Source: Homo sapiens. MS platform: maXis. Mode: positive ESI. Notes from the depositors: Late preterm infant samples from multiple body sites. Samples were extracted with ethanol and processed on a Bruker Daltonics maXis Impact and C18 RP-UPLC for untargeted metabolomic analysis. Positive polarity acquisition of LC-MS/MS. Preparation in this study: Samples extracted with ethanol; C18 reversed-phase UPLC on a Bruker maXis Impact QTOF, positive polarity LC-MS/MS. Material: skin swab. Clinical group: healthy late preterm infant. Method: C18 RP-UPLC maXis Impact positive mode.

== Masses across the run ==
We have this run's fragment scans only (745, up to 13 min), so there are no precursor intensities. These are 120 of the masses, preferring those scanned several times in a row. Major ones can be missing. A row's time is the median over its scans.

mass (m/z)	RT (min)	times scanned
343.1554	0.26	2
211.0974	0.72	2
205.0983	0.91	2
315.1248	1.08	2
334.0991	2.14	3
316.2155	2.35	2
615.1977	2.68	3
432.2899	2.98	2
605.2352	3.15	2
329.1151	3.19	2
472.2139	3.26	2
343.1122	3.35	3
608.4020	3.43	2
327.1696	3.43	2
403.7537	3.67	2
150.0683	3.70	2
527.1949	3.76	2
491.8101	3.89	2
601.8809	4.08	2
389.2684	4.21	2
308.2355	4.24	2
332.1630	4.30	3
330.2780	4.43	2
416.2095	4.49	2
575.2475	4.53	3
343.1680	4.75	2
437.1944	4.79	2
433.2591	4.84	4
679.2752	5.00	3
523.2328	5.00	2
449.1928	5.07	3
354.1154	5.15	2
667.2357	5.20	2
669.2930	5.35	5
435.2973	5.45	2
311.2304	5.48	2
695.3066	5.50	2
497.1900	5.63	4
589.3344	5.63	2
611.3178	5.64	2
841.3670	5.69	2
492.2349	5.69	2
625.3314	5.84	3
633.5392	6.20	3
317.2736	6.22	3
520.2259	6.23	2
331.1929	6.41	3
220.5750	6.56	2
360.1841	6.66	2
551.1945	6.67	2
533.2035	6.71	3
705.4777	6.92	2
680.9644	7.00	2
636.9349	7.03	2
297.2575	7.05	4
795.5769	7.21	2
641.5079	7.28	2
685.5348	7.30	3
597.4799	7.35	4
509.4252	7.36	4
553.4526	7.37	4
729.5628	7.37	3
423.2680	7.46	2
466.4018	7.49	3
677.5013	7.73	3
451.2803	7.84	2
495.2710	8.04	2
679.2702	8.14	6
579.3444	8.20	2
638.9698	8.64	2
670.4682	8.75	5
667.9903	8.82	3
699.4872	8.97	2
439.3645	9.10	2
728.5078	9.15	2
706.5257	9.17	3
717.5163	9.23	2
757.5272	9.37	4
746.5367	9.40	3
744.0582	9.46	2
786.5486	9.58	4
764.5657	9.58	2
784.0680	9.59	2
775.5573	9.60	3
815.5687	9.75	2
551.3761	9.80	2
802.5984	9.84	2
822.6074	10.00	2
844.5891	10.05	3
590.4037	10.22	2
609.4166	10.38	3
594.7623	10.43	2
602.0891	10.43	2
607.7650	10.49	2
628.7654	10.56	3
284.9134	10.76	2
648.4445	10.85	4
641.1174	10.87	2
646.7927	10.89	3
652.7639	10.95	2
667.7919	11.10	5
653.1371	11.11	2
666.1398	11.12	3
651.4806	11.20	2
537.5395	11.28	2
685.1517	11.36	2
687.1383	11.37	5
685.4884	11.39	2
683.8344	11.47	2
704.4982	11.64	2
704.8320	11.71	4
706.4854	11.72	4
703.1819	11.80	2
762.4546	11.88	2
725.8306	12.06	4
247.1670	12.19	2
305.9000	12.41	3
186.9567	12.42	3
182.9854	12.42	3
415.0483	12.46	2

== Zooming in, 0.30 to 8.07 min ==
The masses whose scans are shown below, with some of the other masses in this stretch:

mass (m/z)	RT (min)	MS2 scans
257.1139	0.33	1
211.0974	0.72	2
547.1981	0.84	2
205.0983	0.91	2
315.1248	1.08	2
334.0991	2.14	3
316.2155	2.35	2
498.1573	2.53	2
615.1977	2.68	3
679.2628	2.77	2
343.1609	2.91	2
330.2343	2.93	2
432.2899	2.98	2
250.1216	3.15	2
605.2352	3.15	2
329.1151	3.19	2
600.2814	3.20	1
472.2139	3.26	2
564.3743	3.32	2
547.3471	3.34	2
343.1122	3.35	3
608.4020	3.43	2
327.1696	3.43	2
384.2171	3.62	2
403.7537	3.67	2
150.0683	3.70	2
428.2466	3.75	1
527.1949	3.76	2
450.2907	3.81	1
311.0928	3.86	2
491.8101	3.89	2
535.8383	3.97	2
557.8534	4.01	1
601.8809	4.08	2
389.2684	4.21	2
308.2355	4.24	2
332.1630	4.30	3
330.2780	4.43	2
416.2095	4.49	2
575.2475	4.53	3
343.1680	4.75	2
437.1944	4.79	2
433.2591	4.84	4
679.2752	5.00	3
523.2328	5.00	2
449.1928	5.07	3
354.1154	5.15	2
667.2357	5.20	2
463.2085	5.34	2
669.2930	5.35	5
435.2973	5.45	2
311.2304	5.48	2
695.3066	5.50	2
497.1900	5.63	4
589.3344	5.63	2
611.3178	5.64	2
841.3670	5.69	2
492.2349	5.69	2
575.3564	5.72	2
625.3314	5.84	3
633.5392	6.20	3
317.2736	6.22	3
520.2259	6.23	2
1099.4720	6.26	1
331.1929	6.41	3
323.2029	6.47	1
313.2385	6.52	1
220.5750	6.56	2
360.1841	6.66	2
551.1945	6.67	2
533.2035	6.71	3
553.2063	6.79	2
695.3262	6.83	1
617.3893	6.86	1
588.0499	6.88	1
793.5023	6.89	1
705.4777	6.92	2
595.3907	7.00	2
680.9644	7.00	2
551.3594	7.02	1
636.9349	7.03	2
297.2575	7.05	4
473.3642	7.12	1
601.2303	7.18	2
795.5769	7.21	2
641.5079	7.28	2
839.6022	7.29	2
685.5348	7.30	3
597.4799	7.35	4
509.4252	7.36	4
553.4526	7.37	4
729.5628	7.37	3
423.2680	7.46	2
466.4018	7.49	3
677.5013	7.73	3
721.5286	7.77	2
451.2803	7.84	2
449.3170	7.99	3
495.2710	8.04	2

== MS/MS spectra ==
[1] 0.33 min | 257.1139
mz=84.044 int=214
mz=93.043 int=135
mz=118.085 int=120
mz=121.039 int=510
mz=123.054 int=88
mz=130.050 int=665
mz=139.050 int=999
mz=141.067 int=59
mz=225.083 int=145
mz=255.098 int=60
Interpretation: By mass alone: 118.085 C5H12NO2+. Ranked ion formulas (unconfirmed): C11H17N2O5+, score 0.55. The first would be C11H16N2O5 as [M+H]+. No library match.

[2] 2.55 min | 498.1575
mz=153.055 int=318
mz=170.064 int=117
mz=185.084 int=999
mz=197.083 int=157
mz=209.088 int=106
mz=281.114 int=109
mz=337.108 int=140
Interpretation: Tentative composition C19H29N3NaO9S+. Another ion of the same compound would help confirm this.

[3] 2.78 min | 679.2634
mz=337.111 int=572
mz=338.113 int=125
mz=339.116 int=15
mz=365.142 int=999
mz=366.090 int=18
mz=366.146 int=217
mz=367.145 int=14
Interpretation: Ranked ion formulas (unconfirmed): C33H43O15+, score 0.23. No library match.

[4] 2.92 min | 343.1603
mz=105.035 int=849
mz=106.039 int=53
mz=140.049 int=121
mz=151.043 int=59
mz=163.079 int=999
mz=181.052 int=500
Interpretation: Ranked ion formulas (unconfirmed): C18H23N4OS+, score 0.21. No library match.

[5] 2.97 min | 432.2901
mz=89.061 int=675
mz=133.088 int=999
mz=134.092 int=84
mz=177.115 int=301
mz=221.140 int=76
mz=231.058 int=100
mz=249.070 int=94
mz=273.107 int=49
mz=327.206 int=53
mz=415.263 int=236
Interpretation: Precursor loses NH3 to 415.263. Tentative composition C24H38N3O4+. A better scan would help confirm this.

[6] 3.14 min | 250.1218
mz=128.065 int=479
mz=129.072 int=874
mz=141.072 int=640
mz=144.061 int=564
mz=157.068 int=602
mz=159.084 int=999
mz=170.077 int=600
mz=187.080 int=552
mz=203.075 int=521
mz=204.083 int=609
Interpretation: Ranked ion formulas (unconfirmed): C9H20N3O3S+, score 0.17. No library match.

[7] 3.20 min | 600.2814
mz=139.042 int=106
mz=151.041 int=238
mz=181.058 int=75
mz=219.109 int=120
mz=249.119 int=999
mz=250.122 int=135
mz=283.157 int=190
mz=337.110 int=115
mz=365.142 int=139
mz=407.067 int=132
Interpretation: Ranked ion formulas (unconfirmed): C32H42NO10+, score 0.15. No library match.

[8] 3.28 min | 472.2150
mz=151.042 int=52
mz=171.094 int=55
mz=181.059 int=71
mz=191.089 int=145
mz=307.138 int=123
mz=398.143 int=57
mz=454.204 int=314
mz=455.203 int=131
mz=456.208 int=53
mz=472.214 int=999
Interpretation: Precursor loses H2O to 454.204. Formula: undetermined. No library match.

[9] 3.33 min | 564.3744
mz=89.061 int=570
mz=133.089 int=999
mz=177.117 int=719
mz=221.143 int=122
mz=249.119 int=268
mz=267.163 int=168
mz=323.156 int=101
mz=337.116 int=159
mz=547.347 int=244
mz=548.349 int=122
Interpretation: Precursor loses NH3 to 547.347. By mass alone: 89.061 C4H9O2+. Formula: undetermined. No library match.

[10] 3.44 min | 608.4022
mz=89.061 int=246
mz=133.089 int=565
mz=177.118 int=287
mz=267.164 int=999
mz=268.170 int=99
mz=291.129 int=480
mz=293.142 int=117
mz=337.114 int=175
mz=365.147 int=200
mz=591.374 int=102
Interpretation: Precursor loses NH3 to 591.374. By mass alone: 89.061 C4H9O2+. Formula: undetermined. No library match.

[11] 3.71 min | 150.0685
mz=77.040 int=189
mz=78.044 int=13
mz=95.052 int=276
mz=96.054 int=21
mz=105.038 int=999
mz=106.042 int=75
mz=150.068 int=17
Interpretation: Ranked ion formulas (unconfirmed): C4H12N3OS+, score 0.09. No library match.

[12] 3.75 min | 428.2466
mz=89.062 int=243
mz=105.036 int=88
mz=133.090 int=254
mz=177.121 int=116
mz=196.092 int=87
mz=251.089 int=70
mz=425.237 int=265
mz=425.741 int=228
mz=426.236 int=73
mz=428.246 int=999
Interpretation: Tentative composition C23H35NNaO5+. Another ion of the same compound would help confirm this.

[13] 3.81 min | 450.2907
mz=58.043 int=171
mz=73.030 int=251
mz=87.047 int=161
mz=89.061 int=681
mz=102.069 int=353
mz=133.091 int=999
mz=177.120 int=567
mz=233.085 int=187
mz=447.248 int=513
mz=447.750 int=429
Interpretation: By mass alone: 89.061 C4H9O2+, 73.030 C3H5O2+. Formula: undetermined. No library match.

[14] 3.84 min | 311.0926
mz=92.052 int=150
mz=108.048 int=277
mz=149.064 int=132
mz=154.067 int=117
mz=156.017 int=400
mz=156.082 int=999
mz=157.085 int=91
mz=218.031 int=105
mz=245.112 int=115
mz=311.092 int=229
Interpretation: Formula: undetermined. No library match.

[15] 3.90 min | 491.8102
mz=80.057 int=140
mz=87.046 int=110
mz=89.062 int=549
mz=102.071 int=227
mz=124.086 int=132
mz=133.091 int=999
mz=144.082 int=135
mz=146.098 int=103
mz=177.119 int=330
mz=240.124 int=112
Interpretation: By mass alone: 87.046 C4H7O2+. Formula: undetermined. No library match.

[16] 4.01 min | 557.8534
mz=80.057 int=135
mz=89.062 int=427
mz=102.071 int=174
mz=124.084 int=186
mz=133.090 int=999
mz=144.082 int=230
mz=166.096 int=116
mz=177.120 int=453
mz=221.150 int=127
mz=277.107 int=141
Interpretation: By mass alone: 89.062 C4H9O2+. Formula: undetermined. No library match.

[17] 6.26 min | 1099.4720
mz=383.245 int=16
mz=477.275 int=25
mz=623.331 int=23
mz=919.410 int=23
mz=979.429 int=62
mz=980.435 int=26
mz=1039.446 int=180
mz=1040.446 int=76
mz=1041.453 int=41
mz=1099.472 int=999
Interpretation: Precursor loses C2H4O2 to 1039.446, C6H12O6 to 919.410. Formula: undetermined. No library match.

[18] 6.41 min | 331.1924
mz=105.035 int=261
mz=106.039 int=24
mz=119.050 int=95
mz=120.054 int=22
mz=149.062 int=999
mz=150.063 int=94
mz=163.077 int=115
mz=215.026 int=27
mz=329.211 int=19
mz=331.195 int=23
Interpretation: Tentatively 2-(2-heptoxyethoxy)ethyl benzoate, CCCCCCCOCCOCCOC(=O)c1ccccc1 (C18H28O4, [M+Na]+).
Chance of each structure for C18H28O4 [M+Na]+:
0.58 2-(2-heptoxyethoxy)ethyl benzoate, CCCCCCCOCCOCCOC(=O)c1ccccc1
0.42 something else

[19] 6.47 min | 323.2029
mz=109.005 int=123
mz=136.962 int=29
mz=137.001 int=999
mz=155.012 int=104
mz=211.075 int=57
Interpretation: Ion C15H32O5P+, likely [M+H]+ of C15H31O5P; structure open. Likely class: Organic phosphonic acids and derivatives.
Chance of each structure for C15H31O5P [M+H]+:
0.49 butyl 3-dibutoxyphosphorylpropanoate, CCCCOC(=O)CCP(=O)(OCCCC)OCCCC
0.51 something else

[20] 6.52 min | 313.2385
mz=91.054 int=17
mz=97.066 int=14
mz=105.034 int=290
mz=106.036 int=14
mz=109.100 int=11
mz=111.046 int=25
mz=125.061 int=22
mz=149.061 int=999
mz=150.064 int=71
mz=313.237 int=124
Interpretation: Ranked ion formulas (unconfirmed): C18H33O4+, score 0.80. The first would be C18H32O4 as [M+H]+. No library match.

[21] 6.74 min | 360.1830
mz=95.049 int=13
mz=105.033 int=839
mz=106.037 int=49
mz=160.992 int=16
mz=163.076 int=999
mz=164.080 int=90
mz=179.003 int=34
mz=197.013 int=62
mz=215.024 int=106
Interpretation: Tentatively Di(propylene glycol) dibenzoate, CC(COCC(C)OC(=O)c1ccccc1)OC(=O)c1ccccc1 (C20H22O5, [M+NH4]+). Likely class: Benzene and substituted derivatives.
Chance of each structure for C20H22O5 [M+NH4]+:
0.62 Di(propylene glycol) dibenzoate, CC(COCC(C)OC(=O)c1ccccc1)OC(=O)c1ccccc1
0.14 2-(2-benzoyloxypropoxy)propyl benzoate, CC(COC(=O)c1ccccc1)OCC(C)OC(=O)c1ccccc1
0.06 2-(1-benzoyloxypropan-2-yloxy)propyl benzoate, CC(COC(=O)c1ccccc1)OC(C)COC(=O)c1ccccc1
0.04 3-(3-benzoyloxypropoxy)propyl benzoate, O=C(OCCCOCCCOC(=O)c1ccccc1)c1ccccc1
0.14 something else

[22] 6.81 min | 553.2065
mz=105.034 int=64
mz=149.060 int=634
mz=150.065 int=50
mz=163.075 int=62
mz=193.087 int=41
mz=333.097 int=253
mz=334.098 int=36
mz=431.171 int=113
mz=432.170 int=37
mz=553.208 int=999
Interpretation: Ion C28H34NaO10+, likely [M+Na]+ of C28H34O10; structure open.

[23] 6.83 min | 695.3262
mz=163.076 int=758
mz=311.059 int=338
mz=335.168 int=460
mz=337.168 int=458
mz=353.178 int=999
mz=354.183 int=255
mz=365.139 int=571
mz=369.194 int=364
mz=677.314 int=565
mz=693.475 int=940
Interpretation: Precursor loses H2O to 677.314. Formula: undetermined. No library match.

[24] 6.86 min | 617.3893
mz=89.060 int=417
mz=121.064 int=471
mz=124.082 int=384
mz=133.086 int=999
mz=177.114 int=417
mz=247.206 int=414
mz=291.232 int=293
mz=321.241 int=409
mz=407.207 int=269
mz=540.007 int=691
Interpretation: By mass alone: 89.060 C4H9O2+. Formula: undetermined. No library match.

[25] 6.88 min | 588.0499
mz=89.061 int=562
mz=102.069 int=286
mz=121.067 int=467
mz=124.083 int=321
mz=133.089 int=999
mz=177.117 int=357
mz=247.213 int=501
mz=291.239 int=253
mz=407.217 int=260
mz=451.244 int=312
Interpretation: By mass alone: 89.061 C4H9O2+. Formula: undetermined. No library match.

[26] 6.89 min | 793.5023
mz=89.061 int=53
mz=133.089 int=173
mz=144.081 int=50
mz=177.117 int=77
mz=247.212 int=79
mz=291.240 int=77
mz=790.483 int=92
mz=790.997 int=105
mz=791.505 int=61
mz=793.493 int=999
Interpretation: By mass alone: 89.061 C4H9O2+. Formula: undetermined. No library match.

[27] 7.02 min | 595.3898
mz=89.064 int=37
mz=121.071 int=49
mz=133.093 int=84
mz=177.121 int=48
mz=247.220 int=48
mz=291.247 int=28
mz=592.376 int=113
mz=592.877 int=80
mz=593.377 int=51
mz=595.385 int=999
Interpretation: Tentative composition C31H56NaO9+. A better scan would help confirm this.

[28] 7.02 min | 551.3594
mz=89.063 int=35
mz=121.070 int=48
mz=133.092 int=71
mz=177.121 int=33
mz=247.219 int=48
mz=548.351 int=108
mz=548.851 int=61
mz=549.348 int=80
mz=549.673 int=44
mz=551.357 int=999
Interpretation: Tentative composition C29H52NaO8+. Another ion of the same compound would help confirm this.

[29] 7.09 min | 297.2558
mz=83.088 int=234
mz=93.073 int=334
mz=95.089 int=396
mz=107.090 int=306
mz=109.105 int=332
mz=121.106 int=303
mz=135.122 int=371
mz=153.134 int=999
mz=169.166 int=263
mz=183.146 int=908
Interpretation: Formula: undetermined. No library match.

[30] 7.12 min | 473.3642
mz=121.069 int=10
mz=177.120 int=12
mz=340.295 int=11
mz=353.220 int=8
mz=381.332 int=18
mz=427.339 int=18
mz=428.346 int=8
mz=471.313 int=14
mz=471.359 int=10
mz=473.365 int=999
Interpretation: Tentative composition C30H49O4+. A better scan would help confirm this.

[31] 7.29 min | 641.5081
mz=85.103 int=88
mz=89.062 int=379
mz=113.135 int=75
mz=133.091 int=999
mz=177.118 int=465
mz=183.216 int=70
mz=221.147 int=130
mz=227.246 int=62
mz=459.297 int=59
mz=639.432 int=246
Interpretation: By mass alone: 85.103 C6H13+. Formula: undetermined. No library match.

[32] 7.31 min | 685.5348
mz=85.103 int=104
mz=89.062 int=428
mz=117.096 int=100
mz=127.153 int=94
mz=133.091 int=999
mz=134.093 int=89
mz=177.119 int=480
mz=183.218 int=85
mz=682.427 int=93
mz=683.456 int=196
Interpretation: By mass alone: 85.103 C6H13+. Formula: undetermined. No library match.

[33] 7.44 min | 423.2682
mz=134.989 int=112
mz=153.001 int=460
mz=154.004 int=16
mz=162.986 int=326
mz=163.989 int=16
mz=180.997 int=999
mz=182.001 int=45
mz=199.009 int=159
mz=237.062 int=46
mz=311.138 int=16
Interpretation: Ranked ion formulas (unconfirmed): C23H39N2O3S+, score 0.15. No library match.

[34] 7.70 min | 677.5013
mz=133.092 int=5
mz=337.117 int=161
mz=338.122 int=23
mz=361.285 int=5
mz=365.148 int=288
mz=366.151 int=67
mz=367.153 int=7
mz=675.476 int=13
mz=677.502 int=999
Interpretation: Tentative composition C40H69O8+. Another ion of the same compound would help confirm this.

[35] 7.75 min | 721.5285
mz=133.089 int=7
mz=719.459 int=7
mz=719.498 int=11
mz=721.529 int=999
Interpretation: Tentative composition C40H74NaO9+. Another ion of the same compound would help confirm this.

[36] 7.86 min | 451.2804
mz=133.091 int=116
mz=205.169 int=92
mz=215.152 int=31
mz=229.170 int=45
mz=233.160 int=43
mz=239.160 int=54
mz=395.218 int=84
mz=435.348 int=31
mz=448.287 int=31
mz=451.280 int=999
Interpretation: Precursor loses C4H8 to 395.218. Tentative composition C27H40NaO4+. Another ion of the same compound would help confirm this.

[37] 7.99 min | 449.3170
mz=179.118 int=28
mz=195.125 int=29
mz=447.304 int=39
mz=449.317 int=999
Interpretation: Tentative composition C29H46KO+. Another ion of the same compound would help confirm this.

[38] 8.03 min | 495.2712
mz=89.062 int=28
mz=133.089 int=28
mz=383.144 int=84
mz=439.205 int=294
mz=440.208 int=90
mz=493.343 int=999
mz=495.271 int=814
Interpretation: Tentative composition C30H40O4P+. A better scan would help confirm this.

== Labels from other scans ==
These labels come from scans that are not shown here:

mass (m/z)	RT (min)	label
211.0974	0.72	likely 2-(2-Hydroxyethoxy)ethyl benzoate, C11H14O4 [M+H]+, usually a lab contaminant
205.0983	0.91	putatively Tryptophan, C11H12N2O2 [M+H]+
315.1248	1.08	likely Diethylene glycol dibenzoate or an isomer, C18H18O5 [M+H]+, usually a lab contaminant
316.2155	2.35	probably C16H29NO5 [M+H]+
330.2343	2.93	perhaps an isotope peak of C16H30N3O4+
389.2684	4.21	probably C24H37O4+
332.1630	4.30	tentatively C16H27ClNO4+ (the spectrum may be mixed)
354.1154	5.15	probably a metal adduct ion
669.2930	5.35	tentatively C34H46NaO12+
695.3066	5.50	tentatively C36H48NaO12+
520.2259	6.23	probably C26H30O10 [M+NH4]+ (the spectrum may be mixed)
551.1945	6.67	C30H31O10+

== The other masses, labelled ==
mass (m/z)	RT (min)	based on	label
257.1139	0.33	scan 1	unassigned
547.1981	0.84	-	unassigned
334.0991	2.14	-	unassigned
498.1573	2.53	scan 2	tentatively C19H29N3NaO9S+
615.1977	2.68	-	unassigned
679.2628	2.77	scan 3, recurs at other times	unassigned (perhaps background, or a peak's tail)
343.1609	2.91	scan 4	unassigned
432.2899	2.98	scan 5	tentatively C24H38N3O4+
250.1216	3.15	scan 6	unassigned
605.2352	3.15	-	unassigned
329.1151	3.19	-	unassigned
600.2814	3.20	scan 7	unassigned
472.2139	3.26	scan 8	unassigned
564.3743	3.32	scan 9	unassigned
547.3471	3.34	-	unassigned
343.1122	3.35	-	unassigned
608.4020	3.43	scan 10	unassigned
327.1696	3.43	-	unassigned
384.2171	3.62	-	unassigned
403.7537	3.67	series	probably a PEG-type polymer or detergent, one of a series 44.026 Da apart in neutral mass
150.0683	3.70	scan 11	unassigned
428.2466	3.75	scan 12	tentatively C23H35NNaO5+
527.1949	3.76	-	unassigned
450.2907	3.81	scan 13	unassigned
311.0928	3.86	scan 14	unassigned
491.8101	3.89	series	probably a PEG-type polymer or detergent, one of a series 44.026 Da apart in neutral mass
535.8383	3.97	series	probably a PEG-type polymer or detergent, one of a series 44.026 Da apart in neutral mass
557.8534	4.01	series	probably a PEG-type polymer or detergent, one of a series 44.026 Da apart in neutral mass
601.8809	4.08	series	probably a PEG-type polymer or detergent, one of a series 44.026 Da apart in neutral mass
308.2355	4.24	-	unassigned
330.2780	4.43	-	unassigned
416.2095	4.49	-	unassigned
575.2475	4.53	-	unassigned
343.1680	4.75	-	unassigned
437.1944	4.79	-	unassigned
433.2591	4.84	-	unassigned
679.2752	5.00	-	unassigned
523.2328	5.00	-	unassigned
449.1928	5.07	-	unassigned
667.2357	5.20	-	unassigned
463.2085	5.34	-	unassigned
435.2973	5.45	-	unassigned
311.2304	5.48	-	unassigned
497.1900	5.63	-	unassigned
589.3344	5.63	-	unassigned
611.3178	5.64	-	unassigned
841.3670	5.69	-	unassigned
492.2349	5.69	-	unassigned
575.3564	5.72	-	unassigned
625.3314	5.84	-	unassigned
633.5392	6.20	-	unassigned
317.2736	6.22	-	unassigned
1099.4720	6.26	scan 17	unassigned
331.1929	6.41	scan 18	tentatively 2-(2-heptoxyethoxy)ethyl benzoate, C18H28O4 [M+Na]+, usually a lab contaminant
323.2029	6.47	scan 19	probably C15H31O5P [M+H]+
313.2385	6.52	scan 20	unassigned
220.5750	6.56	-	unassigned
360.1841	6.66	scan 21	tentatively Di(propylene glycol) dibenzoate, C20H22O5 [M+NH4]+, usually a lab contaminant
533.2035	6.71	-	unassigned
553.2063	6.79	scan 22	probably C28H34O10 [M+Na]+
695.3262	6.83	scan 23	unassigned
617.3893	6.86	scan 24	unassigned
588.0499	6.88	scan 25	unassigned
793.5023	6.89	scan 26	unassigned
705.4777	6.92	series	probably a PEG-type polymer or detergent, one of a series 44.026 Da apart in neutral mass
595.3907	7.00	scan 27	tentatively C31H56NaO9+
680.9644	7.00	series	probably a PEG-type polymer or detergent, one of a series 44.026 Da apart in neutral mass
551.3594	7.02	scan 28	tentatively C29H52NaO8+
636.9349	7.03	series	probably a PEG-type polymer or detergent, one of a series 44.026 Da apart in neutral mass
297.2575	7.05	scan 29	unassigned
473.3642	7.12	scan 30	tentatively C30H49O4+
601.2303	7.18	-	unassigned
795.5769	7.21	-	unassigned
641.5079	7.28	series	probably a PEG-type polymer or detergent, one of a series 44.026 Da apart in neutral mass
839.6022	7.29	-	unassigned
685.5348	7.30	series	probably a PEG-type polymer or detergent, one of a series 44.026 Da apart in neutral mass
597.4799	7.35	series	probably a PEG-type polymer or detergent, one of a series 44.026 Da apart in neutral mass
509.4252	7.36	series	probably a PEG-type polymer or detergent, one of a series 44.026 Da apart in neutral mass
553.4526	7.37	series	probably a PEG-type polymer or detergent, one of a series 44.026 Da apart in neutral mass
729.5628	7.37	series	probably a PEG-type polymer or detergent, one of a series 44.026 Da apart in neutral mass
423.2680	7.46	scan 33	unassigned
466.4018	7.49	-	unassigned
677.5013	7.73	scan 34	tentatively C40H69O8+
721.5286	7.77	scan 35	tentatively C40H74NaO9+
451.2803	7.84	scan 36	tentatively C27H40NaO4+
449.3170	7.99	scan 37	tentatively C29H46KO+
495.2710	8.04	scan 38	tentatively C30H40O4P+